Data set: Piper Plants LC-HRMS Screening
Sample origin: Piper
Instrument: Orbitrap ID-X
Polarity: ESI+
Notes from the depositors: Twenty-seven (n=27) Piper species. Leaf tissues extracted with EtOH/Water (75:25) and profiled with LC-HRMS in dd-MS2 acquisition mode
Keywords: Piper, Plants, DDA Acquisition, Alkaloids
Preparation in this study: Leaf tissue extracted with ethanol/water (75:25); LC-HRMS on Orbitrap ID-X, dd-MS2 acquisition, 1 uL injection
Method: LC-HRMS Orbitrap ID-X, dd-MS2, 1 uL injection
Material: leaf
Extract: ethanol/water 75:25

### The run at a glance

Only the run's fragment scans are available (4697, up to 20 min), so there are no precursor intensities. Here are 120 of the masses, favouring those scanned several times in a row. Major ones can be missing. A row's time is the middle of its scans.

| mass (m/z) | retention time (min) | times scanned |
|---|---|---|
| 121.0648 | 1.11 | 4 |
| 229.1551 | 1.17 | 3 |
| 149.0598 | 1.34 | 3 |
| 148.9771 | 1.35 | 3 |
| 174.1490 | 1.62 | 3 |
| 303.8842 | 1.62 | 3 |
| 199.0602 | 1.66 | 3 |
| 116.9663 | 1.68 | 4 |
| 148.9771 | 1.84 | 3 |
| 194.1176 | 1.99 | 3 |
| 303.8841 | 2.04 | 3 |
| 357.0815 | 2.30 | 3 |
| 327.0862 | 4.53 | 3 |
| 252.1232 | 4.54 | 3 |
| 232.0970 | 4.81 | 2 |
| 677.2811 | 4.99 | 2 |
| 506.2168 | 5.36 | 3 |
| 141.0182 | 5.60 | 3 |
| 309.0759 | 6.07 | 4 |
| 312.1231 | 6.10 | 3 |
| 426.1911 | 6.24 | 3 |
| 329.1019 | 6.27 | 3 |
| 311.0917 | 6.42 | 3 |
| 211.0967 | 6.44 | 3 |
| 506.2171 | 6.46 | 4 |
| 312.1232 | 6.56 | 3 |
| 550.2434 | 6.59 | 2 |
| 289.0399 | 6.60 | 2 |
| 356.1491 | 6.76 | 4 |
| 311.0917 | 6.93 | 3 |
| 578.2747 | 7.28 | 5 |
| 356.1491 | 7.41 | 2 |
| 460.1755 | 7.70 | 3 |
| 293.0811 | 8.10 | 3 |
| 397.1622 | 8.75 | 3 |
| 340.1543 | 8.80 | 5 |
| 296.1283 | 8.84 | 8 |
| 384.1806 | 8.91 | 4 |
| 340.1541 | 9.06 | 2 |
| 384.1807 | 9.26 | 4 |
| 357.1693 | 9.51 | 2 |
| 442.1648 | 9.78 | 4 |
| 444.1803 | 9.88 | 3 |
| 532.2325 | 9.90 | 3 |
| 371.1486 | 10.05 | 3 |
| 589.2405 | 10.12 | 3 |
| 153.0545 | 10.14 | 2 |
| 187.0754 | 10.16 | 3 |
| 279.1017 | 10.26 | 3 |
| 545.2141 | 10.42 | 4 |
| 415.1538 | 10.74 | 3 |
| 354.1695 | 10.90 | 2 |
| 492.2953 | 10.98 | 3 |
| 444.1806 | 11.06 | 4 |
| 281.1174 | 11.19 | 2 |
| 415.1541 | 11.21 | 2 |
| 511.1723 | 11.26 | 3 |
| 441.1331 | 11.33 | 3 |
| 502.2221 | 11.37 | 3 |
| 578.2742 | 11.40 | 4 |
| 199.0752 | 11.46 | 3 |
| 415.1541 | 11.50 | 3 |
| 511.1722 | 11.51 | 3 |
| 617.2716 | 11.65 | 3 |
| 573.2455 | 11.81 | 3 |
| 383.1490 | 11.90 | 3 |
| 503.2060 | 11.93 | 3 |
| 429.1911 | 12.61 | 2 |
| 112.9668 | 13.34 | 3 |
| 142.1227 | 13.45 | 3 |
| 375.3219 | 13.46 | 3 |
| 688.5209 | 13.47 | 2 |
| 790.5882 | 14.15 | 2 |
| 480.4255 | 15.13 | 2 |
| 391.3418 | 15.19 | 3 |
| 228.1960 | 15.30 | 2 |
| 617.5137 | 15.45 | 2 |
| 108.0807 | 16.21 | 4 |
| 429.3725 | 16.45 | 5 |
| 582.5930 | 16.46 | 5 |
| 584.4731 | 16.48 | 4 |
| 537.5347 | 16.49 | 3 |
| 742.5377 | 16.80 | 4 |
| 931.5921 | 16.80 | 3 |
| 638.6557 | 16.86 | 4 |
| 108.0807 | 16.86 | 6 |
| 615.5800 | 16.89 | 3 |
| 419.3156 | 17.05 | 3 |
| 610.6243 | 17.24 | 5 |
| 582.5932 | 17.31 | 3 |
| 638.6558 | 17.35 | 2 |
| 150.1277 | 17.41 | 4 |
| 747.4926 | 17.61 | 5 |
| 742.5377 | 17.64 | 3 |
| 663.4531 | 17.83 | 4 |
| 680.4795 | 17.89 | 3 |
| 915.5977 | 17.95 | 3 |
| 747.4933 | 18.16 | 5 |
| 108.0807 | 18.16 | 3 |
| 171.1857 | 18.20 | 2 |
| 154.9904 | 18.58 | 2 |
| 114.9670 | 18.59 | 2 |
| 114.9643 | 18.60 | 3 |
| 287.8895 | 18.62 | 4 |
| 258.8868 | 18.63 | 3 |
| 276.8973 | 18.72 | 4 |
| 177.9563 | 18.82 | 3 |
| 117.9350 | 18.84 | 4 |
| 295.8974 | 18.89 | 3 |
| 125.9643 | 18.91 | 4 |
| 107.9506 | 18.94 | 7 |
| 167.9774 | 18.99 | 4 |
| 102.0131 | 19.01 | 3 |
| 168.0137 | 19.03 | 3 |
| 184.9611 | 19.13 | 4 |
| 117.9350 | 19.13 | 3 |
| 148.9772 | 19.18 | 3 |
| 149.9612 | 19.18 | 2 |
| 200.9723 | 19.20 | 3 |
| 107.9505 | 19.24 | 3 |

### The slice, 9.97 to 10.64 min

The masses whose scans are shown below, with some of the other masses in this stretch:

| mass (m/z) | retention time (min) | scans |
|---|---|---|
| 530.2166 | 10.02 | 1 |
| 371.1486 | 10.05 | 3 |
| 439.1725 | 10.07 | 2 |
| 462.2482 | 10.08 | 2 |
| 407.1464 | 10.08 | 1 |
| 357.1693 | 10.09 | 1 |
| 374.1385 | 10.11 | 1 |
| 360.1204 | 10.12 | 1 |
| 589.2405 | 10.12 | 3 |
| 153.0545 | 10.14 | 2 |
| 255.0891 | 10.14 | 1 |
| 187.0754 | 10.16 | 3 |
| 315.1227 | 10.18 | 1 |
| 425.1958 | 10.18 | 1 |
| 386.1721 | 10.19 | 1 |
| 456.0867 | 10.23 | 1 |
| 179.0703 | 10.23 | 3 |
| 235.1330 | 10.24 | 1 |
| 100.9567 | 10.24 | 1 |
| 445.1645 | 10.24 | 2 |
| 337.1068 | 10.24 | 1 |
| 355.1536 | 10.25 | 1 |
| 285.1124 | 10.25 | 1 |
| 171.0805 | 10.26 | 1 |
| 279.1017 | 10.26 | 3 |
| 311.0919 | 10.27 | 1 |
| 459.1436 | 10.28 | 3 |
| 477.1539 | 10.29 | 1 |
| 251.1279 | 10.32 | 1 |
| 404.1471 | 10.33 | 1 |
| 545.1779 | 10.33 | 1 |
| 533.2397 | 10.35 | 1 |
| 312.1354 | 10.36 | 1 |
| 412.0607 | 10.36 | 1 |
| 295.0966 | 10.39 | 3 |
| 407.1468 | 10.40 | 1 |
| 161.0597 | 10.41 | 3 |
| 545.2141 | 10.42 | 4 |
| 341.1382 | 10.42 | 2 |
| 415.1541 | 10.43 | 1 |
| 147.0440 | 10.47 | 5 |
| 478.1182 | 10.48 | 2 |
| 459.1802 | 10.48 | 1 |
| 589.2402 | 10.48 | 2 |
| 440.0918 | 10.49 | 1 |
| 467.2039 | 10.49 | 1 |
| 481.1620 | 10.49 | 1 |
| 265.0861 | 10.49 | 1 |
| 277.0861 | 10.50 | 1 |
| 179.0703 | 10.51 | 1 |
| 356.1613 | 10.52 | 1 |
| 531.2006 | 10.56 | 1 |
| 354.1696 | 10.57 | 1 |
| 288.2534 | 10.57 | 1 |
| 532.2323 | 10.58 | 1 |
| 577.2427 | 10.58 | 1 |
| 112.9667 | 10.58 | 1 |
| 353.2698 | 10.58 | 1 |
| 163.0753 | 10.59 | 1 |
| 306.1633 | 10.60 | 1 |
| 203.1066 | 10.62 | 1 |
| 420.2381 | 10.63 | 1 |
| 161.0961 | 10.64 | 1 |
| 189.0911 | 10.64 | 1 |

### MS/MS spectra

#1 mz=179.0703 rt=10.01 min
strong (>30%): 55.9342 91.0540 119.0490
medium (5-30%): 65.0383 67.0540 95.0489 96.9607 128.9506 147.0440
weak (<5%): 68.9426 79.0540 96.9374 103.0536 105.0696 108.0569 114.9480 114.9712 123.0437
The ion is C10H11O3+. Confidence 1.00.
Peaks: 147.0440 = C9H7O2+ (loss of CH4O); 119.0490 = C8H7O+ (loss of C2H4O2); 95.0489 = C6H7O+ (loss of C4H4O2); 91.0540 = C7H7+ (loss of C3H4O3); 79.0540 = C6H7+ (loss of C4H4O3); 67.0540 = C5H7+ (loss of C5H4O3); 65.0383 = C5H5+ (loss of C5H6O3)
Ranked candidates for C10H10O3 [M+H]+: Coniferyl aldehyde, COc1cc(C=CC=O)ccc1O: 0.06; CC=CC1=CC(=O)C(OC)=CC1=O (in silico): 0.05; not listed: 0.89

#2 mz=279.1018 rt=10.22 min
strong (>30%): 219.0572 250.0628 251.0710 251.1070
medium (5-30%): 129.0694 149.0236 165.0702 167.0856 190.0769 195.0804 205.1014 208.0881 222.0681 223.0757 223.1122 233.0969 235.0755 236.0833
The ion is C18H15O3+. Confidence 0.94.
Peaks: 251.1070 = C17H15O2+ (loss of CO); 250.0628 = C16H10O3+•; 236.0833 = C16H12O2+•; 235.0755 = C16H11O2+ (loss of C2H4O); 223.1122 = C16H15O+ (loss of C2O2); 223.0757 = C15H11O2+ (loss of C3H4O); 222.0681 = C15H10O2+•; 205.1014 = C16H13+ (loss of C2H2O3); 195.0804 = C14H11O+ (loss of C4H4O2); 167.0856 = C13H11+ (loss of C5H4O3); 165.0702 = C13H9+ (loss of C5H6O3); 149.0236 = C8H5O3+ (loss of C10H10); 129.0694 = C10H9+ (loss of C8H6O3)

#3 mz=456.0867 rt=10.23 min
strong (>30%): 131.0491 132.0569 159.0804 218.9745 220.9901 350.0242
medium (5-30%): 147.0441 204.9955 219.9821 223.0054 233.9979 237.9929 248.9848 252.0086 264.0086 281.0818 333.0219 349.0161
Reads as metal adduct ion. Confidence 0.60.

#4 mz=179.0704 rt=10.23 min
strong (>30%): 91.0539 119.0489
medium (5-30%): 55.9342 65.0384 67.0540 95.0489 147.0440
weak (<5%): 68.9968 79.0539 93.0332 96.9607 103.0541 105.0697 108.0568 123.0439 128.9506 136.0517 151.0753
The ion is C10H11O3+. Confidence 1.00.
Peaks: 147.0440 = C9H7O2+ (loss of CH4O); 119.0489 = C8H7O+ (loss of C2H4O2); 95.0489 = C6H7O+ (loss of C4H4O2); 91.0539 = C7H7+ (loss of C3H4O3); 67.0540 = C5H7+ (loss of C5H4O3); 65.0384 = C5H5+ (loss of C5H6O3)

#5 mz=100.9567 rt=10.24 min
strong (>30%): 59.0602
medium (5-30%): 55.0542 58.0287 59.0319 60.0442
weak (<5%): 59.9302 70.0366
No annotation.

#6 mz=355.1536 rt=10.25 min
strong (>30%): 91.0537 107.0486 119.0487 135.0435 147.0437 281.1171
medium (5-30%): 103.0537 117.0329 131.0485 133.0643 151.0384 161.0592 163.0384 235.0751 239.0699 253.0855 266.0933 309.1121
Ion formula probably C21H23O5+. Confidence 0.78.
Peaks: 309.1121 = C19H17O4+ (loss of C2H6O); 281.1171 = C18H17O3+ (loss of C3H6O2); 266.0933 = C17H14O3+•; 253.0855 = C16H13O3+ (loss of C5H10O2); 239.0699 = C15H11O3+ (loss of C6H12O2); 235.0751 = C16H11O2+ (loss of C5H12O3); 163.0384 = C9H7O3+ (loss of C12H16O2); 161.0592 = C10H9O2+ (loss of C11H14O3); 151.0384 = C8H7O3+; 147.0437 = C9H7O2+; 135.0435 = C8H7O2+; 133.0643 = C9H9O+; 131.0485 = C9H7O+; 119.0487 = C8H7O+; 117.0329 = C8H5O+; 107.0486 = C7H7O+; 103.0537 = C8H7+; 91.0537 = C7H7+

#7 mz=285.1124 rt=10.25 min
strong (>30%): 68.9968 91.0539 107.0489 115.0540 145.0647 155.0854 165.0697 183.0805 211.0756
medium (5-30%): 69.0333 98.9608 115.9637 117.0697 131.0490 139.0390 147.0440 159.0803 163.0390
Ion formula probably C17H17O4+. Confidence 0.86.
Peaks: 211.0756 = C14H11O2+ (loss of C3H6O2); 183.0805 = C13H11O+ (loss of C4H6O3); 165.0697 = C13H9+ (loss of C4H8O4); 163.0390 = C9H7O3+ (loss of C8H10O); 159.0803 = C11H11O+ (loss of C6H6O3); 155.0854 = C12H11+ (loss of C5H6O4); 147.0440 = C9H7O2+ (loss of C8H10O2); 145.0647 = C10H9O+ (loss of C7H8O3); 139.0390 = C7H7O3+ (loss of C10H10O); 131.0490 = C9H7O+ (loss of C8H10O3); 117.0697 = C9H9+ (loss of C8H8O4); 115.0540 = C9H7+ (loss of C8H10O4); 107.0489 = C7H7O+ (loss of C10H10O3); 91.0539 = C7H7+ (loss of C10H10O4); 69.0333 = C4H5O+; 68.9968 = C3HO2+
Ranked candidates for C17H16O4 [M+H]+: 2-[3-(2-formylphenoxy)propoxy]benzaldehyde, O=Cc1ccccc1OCCCOc1ccccc1C=O: 0.14; not listed: 0.86

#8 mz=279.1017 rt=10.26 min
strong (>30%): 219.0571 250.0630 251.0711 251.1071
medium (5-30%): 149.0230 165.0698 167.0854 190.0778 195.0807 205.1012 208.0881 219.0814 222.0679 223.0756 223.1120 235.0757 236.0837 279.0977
The ion is C18H15O3+. Confidence 0.94.
Peaks: 279.0977 = precursor; 251.1071 = C17H15O2+ (loss of CO); 235.0757 = C16H11O2+ (loss of C2H4O); 223.1120 = C16H15O+ (loss of C2O2); 223.0756 = C15H11O2+ (loss of C3H4O); 222.0679 = C15H10O2+•; 208.0881 = C15H12O+•; 205.1012 = C16H13+ (loss of C2H2O3); 195.0807 = C14H11O+ (loss of C4H4O2); 167.0854 = C13H11+ (loss of C5H4O3); 165.0698 = C13H9+ (loss of C5H6O3); 149.0230 = C8H5O3+ (loss of C10H10)

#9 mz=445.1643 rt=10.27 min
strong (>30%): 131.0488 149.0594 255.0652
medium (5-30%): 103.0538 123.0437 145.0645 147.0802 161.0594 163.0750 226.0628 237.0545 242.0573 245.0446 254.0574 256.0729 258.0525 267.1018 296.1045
Ion formula probably C27H25O6+. Confidence 0.80.
Peaks: 296.1045 = C18H16O4+•; 267.1018 = C17H15O3+ (loss of C10H10O3); 256.0729 = C15H12O4+•; 255.0652 = C15H11O4+ (loss of C12H14O2); 245.0446 = C13H9O5+; 237.0545 = C15H9O3+; 163.0750 = C10H11O2+; 161.0594 = C10H9O2+; 149.0594 = C9H9O2+; 147.0802 = C10H11O+; 145.0645 = C10H9O+; 131.0488 = C9H7O+; 123.0437 = C7H7O2+; 103.0538 = C8H7+

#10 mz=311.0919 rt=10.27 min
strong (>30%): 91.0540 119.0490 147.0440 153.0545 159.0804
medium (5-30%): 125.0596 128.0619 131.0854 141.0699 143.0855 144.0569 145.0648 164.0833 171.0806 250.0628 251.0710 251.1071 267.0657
The ion is C18H15O5+. Confidence 0.99.
Peaks: 250.0628 = C16H10O3+•; 171.0806 = C12H11O+ (loss of C6H4O4); 159.0804 = C11H11O+ (loss of C7H4O4); 153.0545 = C8H9O3+ (loss of C10H6O2); 147.0440 = C9H7O2+ (loss of C9H8O3); 145.0648 = C10H9O+ (loss of C8H6O4); 144.0569 = C10H8O+•; 143.0855 = C11H11+ (loss of C7H4O5); 141.0699 = C11H9+ (loss of C7H6O5); 131.0854 = C10H11+ (loss of C8H4O5); 128.0619 = C10H8+•; 125.0596 = C7H9O2+ (loss of C11H6O3); 119.0490 = C8H7O+ (loss of C10H8O4); 91.0540 = C7H7+

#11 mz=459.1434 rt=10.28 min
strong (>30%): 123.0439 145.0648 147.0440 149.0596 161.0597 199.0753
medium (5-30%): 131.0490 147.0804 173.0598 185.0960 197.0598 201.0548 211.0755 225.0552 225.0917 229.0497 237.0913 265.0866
Ion C27H23O7+, likely [M+H]+ of C27H22O7; structure open. Confidence 0.76.
Peaks: 237.0913 = C16H13O2+; 229.0497 = C13H9O4+; 211.0755 = C14H11O2+; 201.0548 = C12H9O3+; 199.0753 = C13H11O2+; 197.0598 = C13H9O2+; 185.0960 = C13H13O+; 173.0598 = C11H9O2+; 161.0597 = C10H9O2+; 149.0596 = C9H9O2+; 147.0804 = C10H11O+; 147.0440 = C9H7O2+; 145.0648 = C10H9O+; 131.0490 = C9H7O+; 123.0439 = C7H7O2+

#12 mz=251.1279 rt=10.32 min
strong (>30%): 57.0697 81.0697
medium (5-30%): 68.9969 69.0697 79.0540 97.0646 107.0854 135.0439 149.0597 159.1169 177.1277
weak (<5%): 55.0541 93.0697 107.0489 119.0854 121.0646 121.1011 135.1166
Ion C14H19O4+, likely [M+H]+ of C14H18O4; structure open. Confidence 0.99.
Peaks: 177.1277 = C12H17O+ (loss of C2H2O3); 159.1169 = C12H15+ (loss of C2H4O4); 149.0597 = C9H9O2+ (loss of C5H10O2); 135.0439 = C8H7O2+ (loss of C6H12O2); 119.0854 = C9H11+ (loss of C5H8O4); 107.0854 = C8H11+ (loss of C6H8O4); 97.0646 = C6H9O+ (loss of C8H10O3); 93.0697 = C7H9+ (loss of C7H10O4); 81.0697 = C6H9+ (loss of C8H10O4); 79.0540 = C6H7+ (loss of C8H12O4); 69.0697 = C5H9+ (loss of C9H10O4); 68.9969 = C3HO2+ (loss of C11H18O2); 57.0697 = C4H9+ (loss of C10H10O4)
Ranked candidates for C14H18O4 [M+H]+: 3,6-ditert-butylfuro[3,2-b]furan-2,5-dione, CC(C)(C)C1=C2OC(=O)C(C(C)(C)C)=C2OC1=O: 0.10; 1,4-ditert-butylfuro[3,4-c]furan-3,6-dione, CC(C)(C)C1=C2C(=O)OC(C(C)(C)C)=C2C(=O)O1: 0.07; C=CC1(C)COC(=O)C12OC(C(C)CC)=CC2=O: 0.06; not listed: 0.77

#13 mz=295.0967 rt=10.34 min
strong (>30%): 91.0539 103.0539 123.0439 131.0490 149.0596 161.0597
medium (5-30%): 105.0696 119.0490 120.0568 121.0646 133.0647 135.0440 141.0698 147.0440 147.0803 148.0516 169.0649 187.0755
The ion is C18H15O4+. Confidence 0.96.
Peaks: 187.0755 = C12H11O2+ (loss of C6H4O2); 169.0649 = C12H9O+ (loss of C6H6O3); 161.0597 = C10H9O2+ (loss of C8H6O2); 149.0596 = C9H9O2+ (loss of C9H6O2); 148.0516 = C9H8O2+•; 147.0803 = C10H11O+ (loss of C8H4O3); 147.0440 = C9H7O2+ (loss of C9H8O2); 141.0698 = C11H9+ (loss of C7H6O4); 135.0440 = C8H7O2+ (loss of C10H8O2); 133.0647 = C9H9O+ (loss of C9H6O3); 131.0490 = C9H7O+ (loss of C9H8O3); 123.0439 = C7H7O2+ (loss of C11H8O2); 121.0646 = C8H9O+ (loss of C10H6O3); 120.0568 = C8H8O+•; 119.0490 = C8H7O+ (loss of C10H8O3); 105.0696 = C8H9+ (loss of C10H6O4); 103.0539 = C8H7+ (loss of C10H8O4); 91.0539 = C7H7+

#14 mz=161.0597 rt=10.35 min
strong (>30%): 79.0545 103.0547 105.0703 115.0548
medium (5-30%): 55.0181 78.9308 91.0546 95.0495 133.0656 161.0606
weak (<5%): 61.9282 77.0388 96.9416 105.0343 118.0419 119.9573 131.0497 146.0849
The ion is C10H9O2+. Confidence 1.00.
Peaks: 161.0606 = precursor; 115.0548 = C9H7+ (loss of CH2O2); 105.0703 = C8H9+ (loss of C2O2); 103.0547 = C8H7+ (loss of C2H2O2); 95.0495 = C6H7O+ (loss of C4H2O); 91.0546 = C7H7+ (loss of C3H2O2); 79.0545 = C6H7+ (loss of C4H2O2); 77.0388 = C6H5+ (loss of C4H4O2); 55.0181 = C3H3O+ (loss of C7H6O)

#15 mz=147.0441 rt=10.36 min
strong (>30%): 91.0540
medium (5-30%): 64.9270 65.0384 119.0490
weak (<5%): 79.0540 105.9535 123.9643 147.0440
The ion is C9H7O2+. Confidence 1.00.
Peaks: 147.0440 = precursor; 119.0490 = C8H7O+ (loss of CO); 91.0540 = C7H7+ (loss of C2O2); 65.0384 = C5H5+ (loss of C4H2O2)

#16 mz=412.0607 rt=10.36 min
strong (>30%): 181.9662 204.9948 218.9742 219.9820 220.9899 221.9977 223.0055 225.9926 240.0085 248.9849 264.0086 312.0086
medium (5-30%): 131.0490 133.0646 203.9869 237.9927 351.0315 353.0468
Tentative formulas, best first: C16H15FN3O7S+, score 0.33.

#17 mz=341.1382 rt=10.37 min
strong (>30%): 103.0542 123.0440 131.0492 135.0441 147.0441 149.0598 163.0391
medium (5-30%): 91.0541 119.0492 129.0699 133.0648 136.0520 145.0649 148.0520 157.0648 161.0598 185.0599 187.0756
The ion is C20H21O5+. Confidence 1.00.
Peaks: 187.0756 = C12H11O2+ (loss of C8H10O3); 185.0599 = C12H9O2+ (loss of C8H12O3); 163.0391 = C9H7O3+ (loss of C11H14O2); 161.0598 = C10H9O2+ (loss of C10H12O3); 157.0648 = C11H9O+ (loss of C9H12O4); 149.0598 = C9H9O2+ (loss of C11H12O3); 148.0520 = C9H8O2+•; 147.0441 = C9H7O2+ (loss of C11H14O3); 145.0649 = C10H9O+ (loss of C10H12O4); 135.0441 = C8H7O2+; 133.0648 = C9H9O+; 131.0492 = C9H7O+; 129.0699 = C10H9+; 123.0440 = C7H7O2+; 119.0492 = C8H7O+; 103.0542 = C8H7+; 91.0541 = C7H7+

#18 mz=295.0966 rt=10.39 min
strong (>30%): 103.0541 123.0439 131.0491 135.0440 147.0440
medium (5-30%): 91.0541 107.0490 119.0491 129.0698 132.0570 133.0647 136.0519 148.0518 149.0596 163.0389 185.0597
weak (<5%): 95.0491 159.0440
The ion is C18H15O4+. Confidence 0.99.
Peaks: 185.0597 = C12H9O2+ (loss of C6H6O2); 163.0389 = C9H7O3+ (loss of C9H8O); 159.0440 = C10H7O2+ (loss of C8H8O2); 149.0596 = C9H9O2+ (loss of C9H6O2); 148.0518 = C9H8O2+•; 147.0440 = C9H7O2+ (loss of C9H8O2); 135.0440 = C8H7O2+ (loss of C10H8O2); 133.0647 = C9H9O+ (loss of C9H6O3); 131.0491 = C9H7O+ (loss of C9H8O3); 129.0698 = C10H9+ (loss of C8H6O4); 123.0439 = C7H7O2+ (loss of C11H8O2); 119.0491 = C8H7O+ (loss of C10H8O3); 107.0490 = C7H7O+ (loss of C11H8O3); 103.0541 = C8H7+ (loss of C10H8O4); 91.0541 = C7H7+

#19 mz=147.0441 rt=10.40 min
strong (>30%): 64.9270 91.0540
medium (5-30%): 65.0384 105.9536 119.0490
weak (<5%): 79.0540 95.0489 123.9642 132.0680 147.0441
The ion is C9H7O2+. Confidence 1.00.
Peaks: 147.0441 = precursor; 119.0490 = C8H7O+ (loss of CO); 91.0540 = C7H7+ (loss of C2O2); 65.0384 = C5H5+ (loss of C4H2O2)

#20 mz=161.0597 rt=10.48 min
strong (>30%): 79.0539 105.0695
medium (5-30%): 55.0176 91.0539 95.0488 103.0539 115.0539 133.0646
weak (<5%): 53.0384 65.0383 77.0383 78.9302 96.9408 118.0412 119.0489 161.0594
The ion is C10H9O2+. Confidence 1.00.
Peaks: 161.0594 = precursor; 133.0646 = C9H9O+ (loss of CO); 115.0539 = C9H7+ (loss of CH2O2); 105.0695 = C8H9+ (loss of C2O2); 103.0539 = C8H7+ (loss of C2H2O2); 95.0488 = C6H7O+ (loss of C4H2O); 91.0539 = C7H7+ (loss of C3H2O2); 79.0539 = C6H7+ (loss of C4H2O2); 55.0176 = C3H3O+ (loss of C7H6O)

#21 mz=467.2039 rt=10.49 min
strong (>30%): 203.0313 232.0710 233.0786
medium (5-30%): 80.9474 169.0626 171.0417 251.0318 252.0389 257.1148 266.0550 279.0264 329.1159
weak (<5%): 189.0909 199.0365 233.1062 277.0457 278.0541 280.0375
No annotation.

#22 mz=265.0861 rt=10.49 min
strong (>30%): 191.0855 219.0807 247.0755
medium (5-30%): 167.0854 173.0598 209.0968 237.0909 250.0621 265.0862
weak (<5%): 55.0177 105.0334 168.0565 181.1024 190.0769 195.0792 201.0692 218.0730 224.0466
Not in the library, but it fragments like a known compound (C=C1COc2c1c(O)c(O)c1c2ccc2c(C)cccc21) offset by -14.0157 = -CH2. (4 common, 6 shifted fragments) That gives C17H12O3 ([M+H]+). Treat the relationship as a lead only.
Peaks: 265.0862 = precursor; 250.0621 = C16H10O3+•; 247.0755 = C17H11O2+ (loss of H2O); 237.0909 = C16H13O2+ (loss of CO); 219.0807 = C16H11O+ (loss of CH2O2); 201.0692 = C16H9+ (loss of CH2O2 + H2O); 195.0792 = C14H11O+ (loss of C3H2O2); 191.0855 = C15H11+ (loss of C2H2O3); 167.0854 = C13H11+ (loss of C4H2O3)

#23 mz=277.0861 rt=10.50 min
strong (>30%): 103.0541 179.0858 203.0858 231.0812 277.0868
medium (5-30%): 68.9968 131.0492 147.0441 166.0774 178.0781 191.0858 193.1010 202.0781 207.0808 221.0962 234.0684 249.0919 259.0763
The ion is C18H13O3+. Confidence 1.00.
Peaks: 277.0868 = precursor; 221.0962 = C16H13O+ (loss of C2O2); 207.0808 = C15H11O+ (loss of C3H2O2); 203.0858 = C16H11+ (loss of C2H2O3); 202.0781 = C16H10+•; 193.1010 = C15H13+ (loss of C3O3); 191.0858 = C15H11+ (loss of C3H2O3); 179.0858 = C14H11+ (loss of C4H2O3); 147.0441 = C9H7O2+ (loss of C9H6O); 131.0492 = C9H7O+ (loss of C9H6O2); 103.0541 = C8H7+ (loss of C10H6O3); 68.9968 = C3HO2+

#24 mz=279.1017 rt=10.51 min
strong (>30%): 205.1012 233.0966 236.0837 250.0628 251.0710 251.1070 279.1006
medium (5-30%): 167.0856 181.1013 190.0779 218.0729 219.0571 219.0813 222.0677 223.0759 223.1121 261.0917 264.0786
The ion is C18H15O3+. Confidence 0.94.
Peaks: 279.1006 = precursor; 264.0786 = C17H12O3+•; 251.1070 = C17H15O2+ (loss of CO); 250.0628 = C16H10O3+•; 233.0966 = C17H13O+ (loss of CH2O2); 223.1121 = C16H15O+ (loss of C2O2); 222.0677 = C15H10O2+•; 218.0729 = C16H10O+•; 205.1012 = C16H13+ (loss of C2H2O3); 190.0779 = C15H10+•; 181.1013 = C14H13+ (loss of C4H2O3); 167.0856 = C13H11+ (loss of C5H4O3)

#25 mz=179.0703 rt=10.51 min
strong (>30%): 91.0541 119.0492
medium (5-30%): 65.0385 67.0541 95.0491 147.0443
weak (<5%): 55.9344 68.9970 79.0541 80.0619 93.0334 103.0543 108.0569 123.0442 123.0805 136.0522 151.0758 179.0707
The ion is C10H11O3+. Confidence 1.00.
Peaks: 179.0707 = precursor; 147.0443 = C9H7O2+ (loss of CH4O); 119.0492 = C8H7O+ (loss of C2H4O2); 95.0491 = C6H7O+ (loss of C4H4O2); 91.0541 = C7H7+ (loss of C3H4O3); 67.0541 = C5H7+ (loss of C5H4O3); 65.0385 = C5H5+ (loss of C5H6O3)
Ranked candidates for C10H10O3 [M+H]+: Coniferyl aldehyde, COc1cc(C=CC=O)ccc1O: 0.06; CC=CC1=CC(=O)C(OC)=CC1=O (in silico): 0.05; not listed: 0.89

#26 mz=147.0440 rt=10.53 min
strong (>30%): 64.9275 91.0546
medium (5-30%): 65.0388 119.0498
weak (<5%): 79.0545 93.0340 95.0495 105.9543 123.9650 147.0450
The ion is C9H7O2+. Confidence 1.00.
Peaks: 147.0450 = precursor; 119.0498 = C8H7O+ (loss of CO); 91.0546 = C7H7+ (loss of C2O2); 65.0388 = C5H5+ (loss of C4H2O2)

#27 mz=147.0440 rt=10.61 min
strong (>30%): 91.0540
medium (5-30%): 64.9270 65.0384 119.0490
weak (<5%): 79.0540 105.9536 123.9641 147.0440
The ion is C9H7O2+. Confidence 1.00.
Peaks: 147.0440 = precursor; 119.0490 = C8H7O+ (loss of CO); 91.0540 = C7H7+ (loss of C2O2); 65.0384 = C5H5+ (loss of C4H2O2)

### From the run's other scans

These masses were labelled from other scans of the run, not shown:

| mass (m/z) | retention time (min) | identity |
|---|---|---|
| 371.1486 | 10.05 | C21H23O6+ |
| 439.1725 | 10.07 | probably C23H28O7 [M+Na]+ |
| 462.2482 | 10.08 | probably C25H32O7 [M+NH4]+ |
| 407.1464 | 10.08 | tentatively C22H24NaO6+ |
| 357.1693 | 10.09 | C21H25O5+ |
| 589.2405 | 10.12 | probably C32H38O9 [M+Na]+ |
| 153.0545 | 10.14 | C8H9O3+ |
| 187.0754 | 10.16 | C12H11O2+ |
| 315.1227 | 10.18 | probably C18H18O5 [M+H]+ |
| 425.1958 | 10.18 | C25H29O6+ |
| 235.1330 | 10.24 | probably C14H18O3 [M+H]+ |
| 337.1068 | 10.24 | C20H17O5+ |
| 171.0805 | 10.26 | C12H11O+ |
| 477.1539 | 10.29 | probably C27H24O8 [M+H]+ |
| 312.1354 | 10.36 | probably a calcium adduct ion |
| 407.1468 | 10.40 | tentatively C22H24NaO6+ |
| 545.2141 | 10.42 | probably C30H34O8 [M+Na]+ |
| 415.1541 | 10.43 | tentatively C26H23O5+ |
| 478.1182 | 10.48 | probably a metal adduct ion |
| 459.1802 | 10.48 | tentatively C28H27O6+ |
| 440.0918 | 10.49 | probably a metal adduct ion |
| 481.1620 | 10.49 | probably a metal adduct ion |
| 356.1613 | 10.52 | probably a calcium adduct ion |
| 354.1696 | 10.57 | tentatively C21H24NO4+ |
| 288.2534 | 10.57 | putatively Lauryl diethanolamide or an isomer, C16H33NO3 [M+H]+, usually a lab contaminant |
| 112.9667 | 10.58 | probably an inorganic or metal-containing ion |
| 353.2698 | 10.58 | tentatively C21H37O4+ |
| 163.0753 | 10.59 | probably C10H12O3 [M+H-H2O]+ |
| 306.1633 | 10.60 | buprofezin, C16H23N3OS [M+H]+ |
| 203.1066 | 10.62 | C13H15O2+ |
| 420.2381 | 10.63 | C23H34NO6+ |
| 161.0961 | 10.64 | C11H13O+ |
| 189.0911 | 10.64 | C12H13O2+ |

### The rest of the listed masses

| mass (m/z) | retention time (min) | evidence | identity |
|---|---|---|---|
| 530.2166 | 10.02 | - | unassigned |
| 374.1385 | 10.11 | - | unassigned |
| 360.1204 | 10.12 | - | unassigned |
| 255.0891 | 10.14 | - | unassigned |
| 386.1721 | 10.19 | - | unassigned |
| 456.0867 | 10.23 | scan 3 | probably a metal adduct ion |
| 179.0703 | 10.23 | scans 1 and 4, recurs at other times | C10H11O3+ (perhaps background, or a peak's tail) |
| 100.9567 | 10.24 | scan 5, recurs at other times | unassigned (perhaps background, or a peak's tail) |
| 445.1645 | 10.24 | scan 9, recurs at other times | tentatively C27H25O6+ (perhaps background, or a peak's tail) |
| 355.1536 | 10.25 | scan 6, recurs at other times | tentatively C21H23O5+ (perhaps background, or a peak's tail) |
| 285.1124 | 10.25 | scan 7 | tentatively C17H17O4+ |
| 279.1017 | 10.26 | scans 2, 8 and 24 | C18H15O3+ |
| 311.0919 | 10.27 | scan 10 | C18H15O5+ |
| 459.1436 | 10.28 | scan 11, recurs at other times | probably C27H22O7 [M+H]+ (perhaps background, or a peak's tail) |
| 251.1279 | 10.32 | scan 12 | probably C14H18O4 [M+H]+ |
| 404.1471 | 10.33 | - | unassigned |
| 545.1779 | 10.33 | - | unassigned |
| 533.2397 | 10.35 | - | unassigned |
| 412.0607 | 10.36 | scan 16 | unassigned |
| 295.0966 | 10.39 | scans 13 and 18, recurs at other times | C18H15O4+ (perhaps background, or a peak's tail) |
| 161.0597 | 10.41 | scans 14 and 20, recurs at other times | C10H9O2+ (perhaps background, or a peak's tail) |
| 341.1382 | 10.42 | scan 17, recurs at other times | C20H21O5+ (perhaps background, or a peak's tail) |
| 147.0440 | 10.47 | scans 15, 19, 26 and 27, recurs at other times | C9H7O2+ (perhaps background, or a peak's tail) |
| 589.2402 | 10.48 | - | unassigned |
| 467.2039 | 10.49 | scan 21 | unassigned |
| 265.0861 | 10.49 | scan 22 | probably C17H12O3 [M+H]+ |
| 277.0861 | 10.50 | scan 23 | C18H13O3+ |
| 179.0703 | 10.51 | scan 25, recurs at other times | C10H11O3+ (perhaps background, or a peak's tail) |
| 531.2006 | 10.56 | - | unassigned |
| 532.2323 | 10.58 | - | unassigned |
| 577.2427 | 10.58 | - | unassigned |